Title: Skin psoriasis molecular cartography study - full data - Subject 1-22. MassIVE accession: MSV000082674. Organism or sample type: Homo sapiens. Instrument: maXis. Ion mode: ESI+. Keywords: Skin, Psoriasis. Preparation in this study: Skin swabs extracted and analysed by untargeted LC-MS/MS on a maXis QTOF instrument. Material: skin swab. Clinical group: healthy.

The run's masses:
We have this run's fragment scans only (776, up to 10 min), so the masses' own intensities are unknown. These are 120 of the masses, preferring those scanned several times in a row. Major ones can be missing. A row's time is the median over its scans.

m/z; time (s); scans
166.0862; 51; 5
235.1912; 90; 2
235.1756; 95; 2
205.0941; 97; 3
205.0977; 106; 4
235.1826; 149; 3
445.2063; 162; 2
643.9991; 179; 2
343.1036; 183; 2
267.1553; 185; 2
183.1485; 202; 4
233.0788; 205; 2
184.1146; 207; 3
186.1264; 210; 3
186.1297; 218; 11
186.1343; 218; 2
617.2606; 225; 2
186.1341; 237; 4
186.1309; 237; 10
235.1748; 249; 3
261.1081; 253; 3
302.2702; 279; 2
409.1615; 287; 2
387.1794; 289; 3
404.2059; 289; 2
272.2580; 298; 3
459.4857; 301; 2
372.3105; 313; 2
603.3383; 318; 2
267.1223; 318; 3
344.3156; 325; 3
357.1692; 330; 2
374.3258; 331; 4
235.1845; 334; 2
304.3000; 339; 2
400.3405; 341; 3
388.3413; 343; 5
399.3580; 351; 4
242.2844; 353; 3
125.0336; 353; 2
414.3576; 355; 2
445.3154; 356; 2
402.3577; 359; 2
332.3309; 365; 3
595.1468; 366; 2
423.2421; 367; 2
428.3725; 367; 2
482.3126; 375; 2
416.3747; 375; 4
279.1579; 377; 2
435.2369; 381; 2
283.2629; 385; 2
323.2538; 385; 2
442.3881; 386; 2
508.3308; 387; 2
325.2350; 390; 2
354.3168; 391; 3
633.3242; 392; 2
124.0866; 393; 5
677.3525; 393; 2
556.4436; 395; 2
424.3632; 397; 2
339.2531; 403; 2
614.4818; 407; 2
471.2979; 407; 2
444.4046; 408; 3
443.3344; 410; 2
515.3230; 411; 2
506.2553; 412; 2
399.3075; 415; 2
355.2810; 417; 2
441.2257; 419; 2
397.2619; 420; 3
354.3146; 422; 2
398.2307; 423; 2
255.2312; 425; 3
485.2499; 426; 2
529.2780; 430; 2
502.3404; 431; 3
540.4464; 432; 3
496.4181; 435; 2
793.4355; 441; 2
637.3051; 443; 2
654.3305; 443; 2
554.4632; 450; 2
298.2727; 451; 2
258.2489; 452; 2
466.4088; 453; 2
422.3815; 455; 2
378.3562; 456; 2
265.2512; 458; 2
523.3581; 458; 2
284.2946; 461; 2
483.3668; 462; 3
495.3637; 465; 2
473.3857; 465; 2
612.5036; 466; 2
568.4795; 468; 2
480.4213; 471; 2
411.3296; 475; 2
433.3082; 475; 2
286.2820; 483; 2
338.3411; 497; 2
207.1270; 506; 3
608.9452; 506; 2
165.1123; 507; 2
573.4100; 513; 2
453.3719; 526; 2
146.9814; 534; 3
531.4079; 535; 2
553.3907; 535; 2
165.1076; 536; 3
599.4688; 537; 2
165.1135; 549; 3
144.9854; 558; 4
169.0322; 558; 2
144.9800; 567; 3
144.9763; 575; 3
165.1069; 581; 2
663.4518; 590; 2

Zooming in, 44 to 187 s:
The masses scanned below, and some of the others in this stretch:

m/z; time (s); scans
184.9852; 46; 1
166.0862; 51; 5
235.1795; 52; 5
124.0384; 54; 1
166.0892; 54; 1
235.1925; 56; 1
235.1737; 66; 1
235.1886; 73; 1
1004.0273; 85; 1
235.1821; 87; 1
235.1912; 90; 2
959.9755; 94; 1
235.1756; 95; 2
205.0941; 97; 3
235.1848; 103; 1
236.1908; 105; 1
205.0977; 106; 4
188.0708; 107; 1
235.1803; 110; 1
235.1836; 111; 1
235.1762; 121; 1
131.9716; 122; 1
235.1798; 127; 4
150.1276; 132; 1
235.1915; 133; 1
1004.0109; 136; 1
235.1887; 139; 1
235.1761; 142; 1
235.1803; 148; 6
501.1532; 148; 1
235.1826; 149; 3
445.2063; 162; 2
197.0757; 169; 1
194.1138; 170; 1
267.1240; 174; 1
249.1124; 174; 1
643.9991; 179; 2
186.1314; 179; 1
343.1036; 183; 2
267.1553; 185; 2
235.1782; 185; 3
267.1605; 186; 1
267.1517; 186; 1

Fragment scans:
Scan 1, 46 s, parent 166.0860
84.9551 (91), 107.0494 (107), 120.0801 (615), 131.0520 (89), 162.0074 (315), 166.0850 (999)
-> Likely formula C9H11NO2 ([M+H]+, ion C9H12NO2+). Confidence 0.86.
Peak assignments: m/z 166.0850 C9H12NO2+ (precursor) | m/z 120.0801 C8H10N+ (loss of CH2O2) | m/z 107.0494 C7H7O+ (loss of C2H5NO)
Possible structures (probability): Phenylalanine, NC(Cc1ccccc1)C(=O)O as [M+H]+, p=0.37 | Cinnamic acid, O=C(O)C=Cc1ccccc1 as [M+NH4]+, p=0.04 | not listed, p=0.59

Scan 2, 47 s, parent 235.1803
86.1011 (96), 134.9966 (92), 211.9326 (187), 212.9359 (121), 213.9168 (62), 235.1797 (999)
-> Tentative composition C14H23N2O+.

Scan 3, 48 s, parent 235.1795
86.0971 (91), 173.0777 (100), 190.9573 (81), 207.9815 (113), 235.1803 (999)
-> Likely formula C14H22N2O ([M+H]+, ion C14H23N2O+).

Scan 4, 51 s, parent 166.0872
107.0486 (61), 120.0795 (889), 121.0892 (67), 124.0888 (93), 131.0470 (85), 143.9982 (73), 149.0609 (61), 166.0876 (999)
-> [M+H]+ of C9H11NO2, probably Phenylalanine, NC(Cc1ccccc1)C(=O)O. Confidence 0.89. Class: Carboxylic acids and derivatives.
Peak assignments: m/z 166.0876 C9H12NO2+ (precursor) | m/z 120.0795 C8H10N+ phenylalanine immonium | m/z 107.0486 C7H7O+ (loss of C2H5NO)
Possible structures for C9H11NO2 [M+H]+ (probability): Phenylalanine, NC(Cc1ccccc1)C(=O)O, p=0.89 | not listed, p=0.11

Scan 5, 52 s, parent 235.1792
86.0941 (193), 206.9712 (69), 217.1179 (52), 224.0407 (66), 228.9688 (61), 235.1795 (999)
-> Tentative composition C14H23N2O+.

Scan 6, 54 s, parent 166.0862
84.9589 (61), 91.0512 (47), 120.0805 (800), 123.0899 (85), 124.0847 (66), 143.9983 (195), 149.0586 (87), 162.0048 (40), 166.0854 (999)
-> Likely formula C9H11NO2 ([M+H]+, ion C9H12NO2+). A better scan would help confirm this. Confidence 0.79.
Peak assignments: m/z 166.0854 C9H12NO2+ (precursor) | m/z 149.0586 C9H9O2+ (loss of NH3) | m/z 120.0805 C8H10N+ (loss of CH2O2)
Possible structures (probability): Phenylalanine, NC(Cc1ccccc1)C(=O)O as [M+H]+, p=0.28 | Cinnamic acid, O=C(O)C=Cc1ccccc1 as [M+NH4]+, p=0.05 | not listed, p=0.67

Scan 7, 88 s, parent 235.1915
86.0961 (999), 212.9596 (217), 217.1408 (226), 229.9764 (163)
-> Tentative composition C13H23N4+. Confidence 0.61.
Peak assignments: m/z 86.0961 C5H12N+

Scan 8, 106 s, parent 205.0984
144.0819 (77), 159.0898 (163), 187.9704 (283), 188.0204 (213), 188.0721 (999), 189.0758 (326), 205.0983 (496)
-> Tentative composition C11H13N2O2+. A better scan would help confirm this.

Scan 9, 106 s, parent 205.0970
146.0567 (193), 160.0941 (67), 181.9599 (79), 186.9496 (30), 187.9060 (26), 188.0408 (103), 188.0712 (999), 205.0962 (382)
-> Tentatively Tryptophan, NC(Cc1c[nH]c2ccccc12)C(=O)O (C11H12N2O2, [M+H]+). Confidence 0.52.
Peak assignments: m/z 205.0962 C11H13N2O2+ (precursor) | m/z 188.0712 C11H10NO2+ (loss of NH3)
Possible structures for C11H12N2O2 [M+H]+ (probability): Tryptophan, NC(Cc1c[nH]c2ccccc12)C(=O)O, p=0.52 | not listed, p=0.48

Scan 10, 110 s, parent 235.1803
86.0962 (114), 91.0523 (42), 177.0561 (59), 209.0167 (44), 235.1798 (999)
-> Likely formula C14H22N2O ([M+H]+, ion C14H23N2O+).

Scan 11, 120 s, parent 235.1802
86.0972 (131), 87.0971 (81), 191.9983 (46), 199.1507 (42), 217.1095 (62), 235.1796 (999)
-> Likely formula C14H22N2O ([M+H]+, ion C14H23N2O+).

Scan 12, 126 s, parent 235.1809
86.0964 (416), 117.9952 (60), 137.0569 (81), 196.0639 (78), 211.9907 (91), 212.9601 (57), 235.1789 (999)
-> Likely formula C14H22N2O ([M+H]+, ion C14H23N2O+). Confidence 0.72.
Peak assignments: m/z 235.1789 C14H23N2O+ (precursor) | m/z 86.0964 C5H12N+

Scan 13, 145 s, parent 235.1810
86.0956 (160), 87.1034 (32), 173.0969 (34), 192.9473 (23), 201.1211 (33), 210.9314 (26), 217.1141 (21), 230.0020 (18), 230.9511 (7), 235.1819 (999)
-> Tentative composition C14H23N2O+. Confidence 0.69.
Peak assignments: m/z 235.1819 C14H23N2O+ (precursor) | m/z 86.0956 C5H12N+

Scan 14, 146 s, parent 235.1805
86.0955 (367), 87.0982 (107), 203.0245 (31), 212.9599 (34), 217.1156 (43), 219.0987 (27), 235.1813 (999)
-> Likely formula C14H22N2O ([M+H]+, ion C14H23N2O+). A better scan would help confirm this. Confidence 0.92.
Peak assignments: m/z 235.1813 C14H23N2O+ (precursor) | m/z 86.0955 C5H12N+

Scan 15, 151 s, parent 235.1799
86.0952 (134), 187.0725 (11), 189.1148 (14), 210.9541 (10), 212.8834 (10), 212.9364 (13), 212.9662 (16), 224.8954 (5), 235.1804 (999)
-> Likely formula C14H22N2O ([M+H]+, ion C14H23N2O+). Confidence 0.88. Class: Benzene and substituted derivatives.
Peak assignments: m/z 235.1804 C14H23N2O+ (precursor) | m/z 189.1148 C12H15NO+• | m/z 86.0952 C5H12N+

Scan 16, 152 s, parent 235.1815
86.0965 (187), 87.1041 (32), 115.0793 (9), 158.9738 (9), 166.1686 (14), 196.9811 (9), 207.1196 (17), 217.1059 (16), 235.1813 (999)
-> Tentative composition C14H23N2O+. Confidence 0.69. Class: Benzene and substituted derivatives.
Peak assignments: m/z 235.1813 C14H23N2O+ (precursor) | m/z 86.0965 C5H12N+

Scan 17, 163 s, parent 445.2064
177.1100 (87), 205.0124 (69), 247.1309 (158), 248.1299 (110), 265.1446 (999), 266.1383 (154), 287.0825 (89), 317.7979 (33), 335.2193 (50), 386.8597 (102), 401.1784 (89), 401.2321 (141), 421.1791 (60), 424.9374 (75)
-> Tentative composition C21H33O10+. Confidence 0.81.
Peak assignments: m/z 401.1784 C19H29O9+ (loss of C2H4O) | m/z 265.1446 C15H21O4+ | m/z 247.1309 C15H19O3+

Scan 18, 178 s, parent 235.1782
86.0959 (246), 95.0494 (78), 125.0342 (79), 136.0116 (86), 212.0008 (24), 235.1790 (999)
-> Likely formula C14H22N2O ([M+H]+, ion C14H23N2O+). A better scan would help confirm this. Confidence 0.80.
Peak assignments: m/z 235.1790 C14H23N2O+ (precursor) | m/z 95.0494 C6H7O+ | m/z 86.0959 C5H12N+

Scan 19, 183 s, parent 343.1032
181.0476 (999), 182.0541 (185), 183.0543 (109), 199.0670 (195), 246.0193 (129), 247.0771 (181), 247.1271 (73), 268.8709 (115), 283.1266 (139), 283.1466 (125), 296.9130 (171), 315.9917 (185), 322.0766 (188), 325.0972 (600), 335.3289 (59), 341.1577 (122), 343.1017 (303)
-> Tentative composition C15H19O9+. A better scan would help confirm this. Some main peaks are unassigned, so the spectrum may be mixed.

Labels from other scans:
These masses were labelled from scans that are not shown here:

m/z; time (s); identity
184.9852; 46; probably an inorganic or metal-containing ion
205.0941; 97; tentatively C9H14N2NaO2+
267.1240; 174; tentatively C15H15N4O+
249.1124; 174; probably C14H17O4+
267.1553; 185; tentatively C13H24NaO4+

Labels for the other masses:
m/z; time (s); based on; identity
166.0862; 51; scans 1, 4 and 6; likely Phenylalanine, C9H11NO2 [M+H]+
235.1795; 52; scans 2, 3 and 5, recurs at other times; probably C14H22N2O [M+H]+ (perhaps background, or a peak's tail)
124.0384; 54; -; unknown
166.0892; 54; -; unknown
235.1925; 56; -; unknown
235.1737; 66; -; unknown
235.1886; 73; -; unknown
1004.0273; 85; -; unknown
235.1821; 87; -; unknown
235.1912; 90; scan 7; tentatively C13H23N4+
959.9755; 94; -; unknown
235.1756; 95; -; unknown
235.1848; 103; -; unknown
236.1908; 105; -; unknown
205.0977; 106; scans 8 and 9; tentatively Tryptophan, C11H12N2O2 [M+H]+
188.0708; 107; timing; probably [M+H-NH3]+ of the molecule that gives 205.0977 (tentatively Tryptophan)
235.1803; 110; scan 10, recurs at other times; probably C14H22N2O [M+H]+ (perhaps background, or a peak's tail)
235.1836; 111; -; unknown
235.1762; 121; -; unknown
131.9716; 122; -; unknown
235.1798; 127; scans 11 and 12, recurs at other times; probably C14H22N2O [M+H]+ (perhaps background, or a peak's tail)
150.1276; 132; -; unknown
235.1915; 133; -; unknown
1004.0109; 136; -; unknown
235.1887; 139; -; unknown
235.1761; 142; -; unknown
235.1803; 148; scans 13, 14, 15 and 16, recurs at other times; probably C14H22N2O [M+H]+ (perhaps background, or a peak's tail)
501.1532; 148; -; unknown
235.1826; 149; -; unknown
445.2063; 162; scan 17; tentatively C21H33O10+
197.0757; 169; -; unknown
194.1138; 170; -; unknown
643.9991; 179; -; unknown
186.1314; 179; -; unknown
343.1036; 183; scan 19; tentatively C15H19O9+ (the spectrum may be mixed)
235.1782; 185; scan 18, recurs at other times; probably C14H22N2O [M+H]+ (perhaps background, or a peak's tail)
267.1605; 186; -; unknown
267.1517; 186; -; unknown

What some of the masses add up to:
- At 106 s, 2 masses probably come from one molecule, tentatively Tryptophan (C11H12N2O2): 205.0977 [M+H]+ and 188.0708 [M+H-NH3]+.